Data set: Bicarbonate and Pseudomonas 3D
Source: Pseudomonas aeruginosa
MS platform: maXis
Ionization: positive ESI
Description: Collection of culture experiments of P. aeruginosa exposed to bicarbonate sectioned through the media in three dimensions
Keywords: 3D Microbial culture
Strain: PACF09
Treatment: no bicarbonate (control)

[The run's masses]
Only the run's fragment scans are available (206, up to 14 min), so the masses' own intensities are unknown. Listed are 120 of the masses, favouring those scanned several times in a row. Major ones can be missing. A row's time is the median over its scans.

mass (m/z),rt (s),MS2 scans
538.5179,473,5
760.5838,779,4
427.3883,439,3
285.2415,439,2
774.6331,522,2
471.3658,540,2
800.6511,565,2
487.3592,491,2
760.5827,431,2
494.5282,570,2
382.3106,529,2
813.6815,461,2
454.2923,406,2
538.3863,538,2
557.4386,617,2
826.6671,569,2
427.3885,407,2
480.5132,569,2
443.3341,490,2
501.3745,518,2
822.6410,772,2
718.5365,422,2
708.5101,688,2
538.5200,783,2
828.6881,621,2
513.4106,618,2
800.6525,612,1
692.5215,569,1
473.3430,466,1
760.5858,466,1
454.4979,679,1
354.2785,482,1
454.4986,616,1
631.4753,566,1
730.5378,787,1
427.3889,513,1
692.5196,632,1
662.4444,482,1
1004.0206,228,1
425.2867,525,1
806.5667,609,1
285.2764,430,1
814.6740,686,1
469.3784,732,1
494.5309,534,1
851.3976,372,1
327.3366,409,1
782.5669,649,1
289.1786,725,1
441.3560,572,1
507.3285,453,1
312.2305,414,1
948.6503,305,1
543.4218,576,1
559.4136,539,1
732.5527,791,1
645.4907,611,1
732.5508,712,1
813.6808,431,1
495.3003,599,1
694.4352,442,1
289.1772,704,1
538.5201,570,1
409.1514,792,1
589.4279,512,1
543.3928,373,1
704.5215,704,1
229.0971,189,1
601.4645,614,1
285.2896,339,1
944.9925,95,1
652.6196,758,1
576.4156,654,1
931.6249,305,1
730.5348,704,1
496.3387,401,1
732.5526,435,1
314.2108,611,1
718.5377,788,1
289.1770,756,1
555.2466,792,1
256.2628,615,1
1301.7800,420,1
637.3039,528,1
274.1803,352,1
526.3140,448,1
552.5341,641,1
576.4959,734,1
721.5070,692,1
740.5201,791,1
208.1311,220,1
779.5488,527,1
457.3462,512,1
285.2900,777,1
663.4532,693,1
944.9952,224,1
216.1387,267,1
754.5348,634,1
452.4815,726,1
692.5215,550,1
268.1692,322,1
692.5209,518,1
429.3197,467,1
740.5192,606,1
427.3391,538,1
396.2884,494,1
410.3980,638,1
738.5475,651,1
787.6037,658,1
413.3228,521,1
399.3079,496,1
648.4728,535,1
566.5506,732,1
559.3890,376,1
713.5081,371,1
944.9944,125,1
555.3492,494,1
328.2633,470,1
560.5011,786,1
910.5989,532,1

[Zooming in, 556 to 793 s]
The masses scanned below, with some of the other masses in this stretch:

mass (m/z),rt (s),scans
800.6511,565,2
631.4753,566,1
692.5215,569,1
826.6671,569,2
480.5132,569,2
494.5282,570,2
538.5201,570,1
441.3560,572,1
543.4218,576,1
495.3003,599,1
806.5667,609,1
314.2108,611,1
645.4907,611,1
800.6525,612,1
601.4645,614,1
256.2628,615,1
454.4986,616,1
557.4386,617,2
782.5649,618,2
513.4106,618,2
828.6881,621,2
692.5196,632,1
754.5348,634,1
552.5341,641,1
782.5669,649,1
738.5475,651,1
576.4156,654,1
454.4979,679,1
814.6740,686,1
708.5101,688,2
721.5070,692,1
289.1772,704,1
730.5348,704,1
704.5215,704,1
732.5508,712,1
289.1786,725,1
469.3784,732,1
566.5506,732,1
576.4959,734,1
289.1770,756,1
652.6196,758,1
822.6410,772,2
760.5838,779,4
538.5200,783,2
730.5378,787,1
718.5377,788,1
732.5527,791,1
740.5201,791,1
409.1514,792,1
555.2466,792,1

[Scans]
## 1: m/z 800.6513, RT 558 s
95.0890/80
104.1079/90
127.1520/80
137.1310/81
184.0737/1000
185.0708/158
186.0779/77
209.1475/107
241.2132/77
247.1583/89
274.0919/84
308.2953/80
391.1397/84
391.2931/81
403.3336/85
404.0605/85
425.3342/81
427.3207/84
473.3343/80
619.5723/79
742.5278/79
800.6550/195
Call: [M+H]+ of PC O-38:2, C46H90NO7P (rule-based lipid annotation). Sum composition; the individual chains are not resolved.
Peaks: 800.6550 C46H91NO7P+ precursor; 308.2953 C20H38NO+; 184.0737 C5H15NO4P+; 104.1079 C5H14NO+

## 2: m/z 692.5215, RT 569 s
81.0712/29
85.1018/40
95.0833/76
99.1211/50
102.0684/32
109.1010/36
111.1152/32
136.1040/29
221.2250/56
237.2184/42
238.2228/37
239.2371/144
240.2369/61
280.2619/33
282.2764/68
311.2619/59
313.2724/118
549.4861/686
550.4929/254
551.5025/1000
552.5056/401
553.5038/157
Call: Level 3: PE 32:0 | C37H74NO8P | [M+H]+.
Peaks: 551.5025 C35H67O4+ (loss of C2H8NO4P); 550.4929 C31H69NO4P+ (loss of C6H6O4); 549.4861 C35H65O4+; 313.2724 C19H37O3+; 282.2764 C18H36NO+; 239.2371 C16H31O+; 221.2250 C16H29+; 85.1018 C6H13+

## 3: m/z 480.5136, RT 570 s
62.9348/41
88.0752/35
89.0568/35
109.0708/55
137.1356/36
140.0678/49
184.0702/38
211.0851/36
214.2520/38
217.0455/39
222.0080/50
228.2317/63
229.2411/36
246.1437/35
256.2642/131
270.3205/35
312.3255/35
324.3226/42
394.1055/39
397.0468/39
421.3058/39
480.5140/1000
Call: Tentative composition C32H66NO+.

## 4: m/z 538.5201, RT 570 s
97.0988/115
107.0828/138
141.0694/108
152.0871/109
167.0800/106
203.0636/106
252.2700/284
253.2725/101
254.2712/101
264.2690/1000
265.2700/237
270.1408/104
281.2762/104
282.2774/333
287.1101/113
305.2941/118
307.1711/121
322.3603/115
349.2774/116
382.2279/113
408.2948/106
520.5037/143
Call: The fragments point to ceramide: Cer 18:1;O2/16:0, C34H67NO3, [M+H]+. Double-bond positions are not determined.
Peaks: 282.2774 C18H36NO+; 264.2690 C18H34N+; 252.2700 C17H34N+

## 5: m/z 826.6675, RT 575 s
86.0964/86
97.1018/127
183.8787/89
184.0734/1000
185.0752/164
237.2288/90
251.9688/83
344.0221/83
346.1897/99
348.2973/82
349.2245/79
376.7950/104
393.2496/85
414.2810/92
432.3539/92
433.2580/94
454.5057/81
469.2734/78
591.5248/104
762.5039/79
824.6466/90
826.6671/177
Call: Level 3: PC O-40:3 | C48H92NO7P | [M+H]+. Sum composition; the individual chains are not resolved.
Peaks: 826.6671 C48H93NO7P+ precursor; 184.0734 C5H15NO4P+; 97.1018 C7H13+; 86.0964 C5H12N+

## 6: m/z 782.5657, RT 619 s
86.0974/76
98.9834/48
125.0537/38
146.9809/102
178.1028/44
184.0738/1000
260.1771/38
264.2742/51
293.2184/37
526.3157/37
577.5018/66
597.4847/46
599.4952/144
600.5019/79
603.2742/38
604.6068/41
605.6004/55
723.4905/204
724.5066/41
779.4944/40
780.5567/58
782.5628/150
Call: Tentative composition C42H82NNaO8P+. Confidence 0.85.
Peaks: 723.4905 C39H73NaO8P+ (loss of C3H9N); 146.9809 C2H5NaO4P+; 86.0974 C5H12N+

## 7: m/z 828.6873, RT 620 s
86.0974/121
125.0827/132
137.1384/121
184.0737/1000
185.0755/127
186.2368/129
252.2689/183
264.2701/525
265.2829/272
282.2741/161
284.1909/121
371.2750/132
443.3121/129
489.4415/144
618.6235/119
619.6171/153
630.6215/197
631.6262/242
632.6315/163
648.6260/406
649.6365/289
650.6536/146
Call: Neutral losses: C6H12O6 to 648.6260. Low-mass fragments fit 86.0974 C5H12N+. No formula scored well. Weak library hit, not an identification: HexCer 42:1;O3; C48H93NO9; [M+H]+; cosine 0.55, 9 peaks.

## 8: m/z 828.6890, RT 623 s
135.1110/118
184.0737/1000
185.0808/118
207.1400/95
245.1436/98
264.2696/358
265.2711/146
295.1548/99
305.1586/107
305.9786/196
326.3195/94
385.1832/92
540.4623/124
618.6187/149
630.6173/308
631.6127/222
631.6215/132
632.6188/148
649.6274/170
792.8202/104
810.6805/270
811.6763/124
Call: ether phosphatidylcholine; PC O-40:2; C48H94NO7P; [M+H]+.
Peaks: 649.6274 C46H81O+; 630.6173 C42H80NO2+ (loss of C6H15O5P); 618.6187 C41H80NO2+; 264.2696 C18H34N+; 185.0808 C9H13O4+; 184.0737 C5H15NO4P+

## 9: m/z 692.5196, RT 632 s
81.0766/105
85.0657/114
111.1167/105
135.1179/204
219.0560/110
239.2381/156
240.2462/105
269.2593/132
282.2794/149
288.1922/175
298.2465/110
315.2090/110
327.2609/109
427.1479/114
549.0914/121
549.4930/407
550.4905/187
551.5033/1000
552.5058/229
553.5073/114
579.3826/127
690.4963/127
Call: phosphatidylethanolamine; PE 32:0; C37H74NO8P; [M+H]+. Sum composition; the individual chains are not resolved.
Peaks: 551.5033 C35H67O4+ (loss of C2H8NO4P); 282.2794 C18H36NO+; 239.2381 C16H31O+; 135.1179 C10H15+; 111.1167 C8H15+; 85.0657 C5H9O+

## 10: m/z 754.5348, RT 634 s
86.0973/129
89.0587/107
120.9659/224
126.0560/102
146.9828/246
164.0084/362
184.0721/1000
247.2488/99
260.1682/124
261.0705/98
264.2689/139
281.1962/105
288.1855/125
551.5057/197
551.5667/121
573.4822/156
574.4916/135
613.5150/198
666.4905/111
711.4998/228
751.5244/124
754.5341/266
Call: Tentative composition C40H78NNaO8P+. Another ion of the same compound would help confirm this. Confidence 0.80.
Peaks: 754.5341 C40H78NNaO8P+ precursor; 613.5150 C38H70NaO4+ (loss of C2H8NO4P); 264.2689 C18H34N+; 164.0084 C2H8NNaO4P+; 146.9828 C4H4O4P+; 126.0560 C6H8NO2+; 86.0973 C5H12N+

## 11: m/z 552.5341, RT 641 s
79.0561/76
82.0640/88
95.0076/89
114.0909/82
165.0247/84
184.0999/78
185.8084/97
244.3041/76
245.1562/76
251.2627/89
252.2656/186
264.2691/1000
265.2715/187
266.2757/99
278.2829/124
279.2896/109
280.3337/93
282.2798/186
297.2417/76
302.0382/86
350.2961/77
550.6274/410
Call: The fragments point to ceramide: Cer 18:1;O2/17:0, C35H69NO3, [M+H]+.
Peaks: 297.2417 C18H33O3+; 282.2798 C18H36NO+; 278.2829 C19H36N+; 264.2691 C18H34N+; 114.0909 C6H12NO+; 82.0640 C5H8N+

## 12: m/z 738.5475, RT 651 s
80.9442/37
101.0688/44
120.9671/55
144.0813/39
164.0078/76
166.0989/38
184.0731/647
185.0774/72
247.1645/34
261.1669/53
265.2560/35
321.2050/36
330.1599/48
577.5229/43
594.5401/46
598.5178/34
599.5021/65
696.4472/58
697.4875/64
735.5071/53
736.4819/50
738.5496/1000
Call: ether phosphatidylcholine; PC O-34:5; C42H76NO7P; [M+H]+.
Peaks: 738.5496 C42H77NO7P+ precursor; 599.5021 C39H67O4+ (loss of C3H10NO3P); 598.5178 C39H68NO3+ (loss of C3H9O4P); 321.2050 C19H29O4+; 184.0731 C5H15NO4P+; 144.0813 C10H10N+; 120.9671 C2H2O4P+

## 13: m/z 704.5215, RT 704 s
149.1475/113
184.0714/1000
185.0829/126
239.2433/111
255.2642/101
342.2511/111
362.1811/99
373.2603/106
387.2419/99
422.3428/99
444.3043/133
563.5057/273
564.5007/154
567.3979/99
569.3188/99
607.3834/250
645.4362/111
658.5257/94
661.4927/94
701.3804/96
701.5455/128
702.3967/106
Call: Tentative composition C38H75NO8P+. Confidence 0.85. Class: Glycerophospholipids.
Peaks: 567.3979 C29H60O8P+ (loss of C9H15N); 564.5007 C35H66NO4+ (loss of C3H9O4P); 563.5057 C36H67O4+ (loss of C2H8NO4P); 444.3043 C20H47NO7P+; 185.0829 C12H11NO+•

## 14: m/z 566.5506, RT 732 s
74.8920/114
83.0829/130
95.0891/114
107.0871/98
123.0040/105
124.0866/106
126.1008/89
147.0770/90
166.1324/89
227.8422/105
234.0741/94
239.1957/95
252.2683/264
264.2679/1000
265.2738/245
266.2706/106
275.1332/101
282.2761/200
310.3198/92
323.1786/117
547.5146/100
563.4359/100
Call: Lipid: Cer 18:1;O2/18:0 (C36H71NO3, [M+H]+). Double-bond positions are not determined.
Peaks: 264.2679 C18H34N+; 252.2683 C17H34N+

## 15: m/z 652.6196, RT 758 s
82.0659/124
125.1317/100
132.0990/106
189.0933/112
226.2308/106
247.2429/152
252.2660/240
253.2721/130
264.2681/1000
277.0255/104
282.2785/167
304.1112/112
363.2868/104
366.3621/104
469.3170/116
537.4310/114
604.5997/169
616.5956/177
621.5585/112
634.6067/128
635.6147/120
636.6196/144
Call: Neutral losses: H2O to 634.6067, 2 H2O to 616.5956. Low-mass fragments fit 125.1317 C9H17+, 82.0659 C5H8N+. No formula scored well. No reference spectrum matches.

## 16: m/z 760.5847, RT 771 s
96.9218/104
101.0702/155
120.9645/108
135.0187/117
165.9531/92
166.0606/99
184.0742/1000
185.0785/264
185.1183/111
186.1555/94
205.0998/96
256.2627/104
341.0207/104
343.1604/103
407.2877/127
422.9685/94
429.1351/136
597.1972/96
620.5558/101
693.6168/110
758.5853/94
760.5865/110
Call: Fragments are those of a phosphatidylcholine. Mass fits PC 34:1, C42H82NO8P, as [M+H]+. Sum composition; the individual chains are not resolved.
Peaks: 760.5865 C42H83NO8P+ precursor; 256.2627 C16H34NO+; 185.1183 C10H17O3+; 165.9531 C2HNO6P+

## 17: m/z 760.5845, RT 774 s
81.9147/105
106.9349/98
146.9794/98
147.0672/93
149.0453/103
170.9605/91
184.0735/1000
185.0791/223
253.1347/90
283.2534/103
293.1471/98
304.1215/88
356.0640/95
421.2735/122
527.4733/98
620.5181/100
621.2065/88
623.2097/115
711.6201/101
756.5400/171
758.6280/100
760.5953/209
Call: Probably PC 34:1, C42H82NO8P, as [M+H]+. Confidence 0.74.
Peaks: 421.2735 C21H42O6P+; 184.0735 C5H15NO4P+; 149.0453 C5H9O5+

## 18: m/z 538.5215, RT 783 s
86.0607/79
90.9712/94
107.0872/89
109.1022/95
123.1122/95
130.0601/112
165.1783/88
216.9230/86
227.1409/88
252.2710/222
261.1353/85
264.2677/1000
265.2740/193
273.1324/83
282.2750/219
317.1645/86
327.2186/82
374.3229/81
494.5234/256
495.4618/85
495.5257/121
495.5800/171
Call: Likely formula C34H67NO3 ([M+H]+, ion C34H68NO3+).

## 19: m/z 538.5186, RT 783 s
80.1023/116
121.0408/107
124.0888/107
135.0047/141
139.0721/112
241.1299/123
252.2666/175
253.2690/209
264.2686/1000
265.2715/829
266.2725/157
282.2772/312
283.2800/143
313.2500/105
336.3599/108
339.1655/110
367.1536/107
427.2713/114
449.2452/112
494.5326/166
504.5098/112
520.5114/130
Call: Level 3: Cer 18:1;O2/16:0 | C34H67NO3 | [M+H]+. Double-bond positions are not determined.
Peaks: 520.5114 C34H66NO2+ (loss of H2O); 494.5326 C33H68NO+ (loss of CO2); 336.3599 C23H46N+; 282.2772 C18H36NO+; 264.2686 C18H34N+; 252.2666 C17H34N+

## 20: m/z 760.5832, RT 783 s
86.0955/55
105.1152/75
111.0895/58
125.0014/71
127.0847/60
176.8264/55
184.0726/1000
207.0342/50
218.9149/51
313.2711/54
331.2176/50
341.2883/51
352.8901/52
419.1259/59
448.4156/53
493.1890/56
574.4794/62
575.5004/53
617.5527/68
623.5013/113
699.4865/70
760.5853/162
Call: Fragments are those of a phosphatidylcholine. Mass fits PC 34:1, C42H82NO8P, as [M+H]+.
Peaks: 760.5853 C42H83NO8P+ precursor; 617.5527 C40H73O4+; 575.5004 C37H67O4+; 448.4156 C29H54NO2+; 313.2711 C19H37O3+; 184.0726 C5H15NO4P+; 86.0955 C5H12N+

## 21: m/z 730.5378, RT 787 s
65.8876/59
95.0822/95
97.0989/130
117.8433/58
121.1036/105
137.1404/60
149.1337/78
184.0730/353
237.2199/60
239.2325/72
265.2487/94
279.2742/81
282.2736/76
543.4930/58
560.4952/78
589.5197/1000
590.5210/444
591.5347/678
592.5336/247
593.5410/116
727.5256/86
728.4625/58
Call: The ion is C40H77NO8P+. Confidence 1.00.
Peaks: 591.5347 C38H71O4+ (loss of C2H6NO4P); 589.5197 C38H69O4+ (loss of C2H8NO4P); 237.2199 C16H29O+; 184.0730 C5H15NO4P+

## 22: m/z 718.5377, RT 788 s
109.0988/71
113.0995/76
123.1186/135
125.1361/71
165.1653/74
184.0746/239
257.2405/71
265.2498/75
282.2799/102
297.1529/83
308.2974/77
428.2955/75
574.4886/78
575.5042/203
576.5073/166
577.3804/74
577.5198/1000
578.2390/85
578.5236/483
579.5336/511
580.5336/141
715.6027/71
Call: The ion is C39H77NO8P+. Confidence 0.98.
Peaks: 579.5336 C37H71O4+ (loss of C2H6NO4P); 577.5198 C37H69O4+ (loss of C2H8NO4P); 576.5073 C33H71NO4P+ (loss of C6H6O4); 575.5042 C37H67O4+; 282.2799 C18H36NO+

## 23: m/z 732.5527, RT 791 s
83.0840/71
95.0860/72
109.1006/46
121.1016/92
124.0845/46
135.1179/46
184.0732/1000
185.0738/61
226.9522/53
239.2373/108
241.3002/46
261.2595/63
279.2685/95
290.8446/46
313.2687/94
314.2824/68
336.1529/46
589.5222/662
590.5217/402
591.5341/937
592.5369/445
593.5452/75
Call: The ion is C40H79NO8P+. Confidence 0.99.
Peaks: 591.5341 C38H71O4+ (loss of C2H8NO4P); 590.5217 C34H73NO4P+ (loss of C6H6O4); 589.5222 C38H69O4+; 314.2824 C22H36N+; 279.2685 C19H35O+; 239.2373 C16H31O+; 184.0732 C5H15NO4P+; 121.1016 C9H13+; 109.1006 C8H13+; 95.0860 C7H11+

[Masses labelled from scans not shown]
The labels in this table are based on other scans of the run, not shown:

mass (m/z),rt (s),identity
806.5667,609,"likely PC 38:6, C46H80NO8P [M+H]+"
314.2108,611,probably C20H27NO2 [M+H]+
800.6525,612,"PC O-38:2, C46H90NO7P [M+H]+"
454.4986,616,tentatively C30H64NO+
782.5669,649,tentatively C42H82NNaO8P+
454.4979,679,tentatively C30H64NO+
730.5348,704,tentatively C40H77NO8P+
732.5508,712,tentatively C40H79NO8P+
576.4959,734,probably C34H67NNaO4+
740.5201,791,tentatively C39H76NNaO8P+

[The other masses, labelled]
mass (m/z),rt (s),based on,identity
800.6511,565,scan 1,"PC O-38:2, C46H90NO7P [M+H]+"
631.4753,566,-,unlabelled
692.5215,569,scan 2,"PE 32:0, C37H74NO8P [M+H]+"
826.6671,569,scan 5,"PC O-40:3, C48H92NO7P [M+H]+"
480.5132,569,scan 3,tentatively C32H66NO+
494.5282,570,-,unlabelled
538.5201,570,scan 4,"Cer 18:1;O2/16:0, C34H67NO3 [M+H]+"
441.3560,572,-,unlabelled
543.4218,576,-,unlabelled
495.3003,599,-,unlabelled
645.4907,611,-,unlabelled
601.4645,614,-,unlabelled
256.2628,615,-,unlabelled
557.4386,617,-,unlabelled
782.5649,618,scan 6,tentatively C42H82NNaO8P+
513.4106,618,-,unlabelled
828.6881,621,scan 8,"PC O-40:2, C48H94NO7P [M+H]+"
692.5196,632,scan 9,"PE 32:0, C37H74NO8P [M+H]+"
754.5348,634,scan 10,tentatively C40H78NNaO8P+
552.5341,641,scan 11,"Cer 18:1;O2/17:0, C35H69NO3 [M+H]+"
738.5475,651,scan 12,"PC O-34:5, C42H76NO7P [M+H]+"
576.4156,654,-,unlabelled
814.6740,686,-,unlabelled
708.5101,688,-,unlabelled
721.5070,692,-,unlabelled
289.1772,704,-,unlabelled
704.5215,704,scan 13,tentatively C38H75NO8P+
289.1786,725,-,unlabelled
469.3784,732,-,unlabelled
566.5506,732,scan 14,"Cer 18:1;O2/18:0, C36H71NO3 [M+H]+"
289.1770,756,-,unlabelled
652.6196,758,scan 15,unlabelled
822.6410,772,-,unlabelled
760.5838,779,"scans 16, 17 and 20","PC 34:1, C42H82NO8P [M+H]+"
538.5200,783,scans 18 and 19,"Cer 18:1;O2/16:0, C34H67NO3 [M+H]+"
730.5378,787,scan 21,C40H77NO8P+
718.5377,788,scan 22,C39H77NO8P+
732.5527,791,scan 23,C40H79NO8P+
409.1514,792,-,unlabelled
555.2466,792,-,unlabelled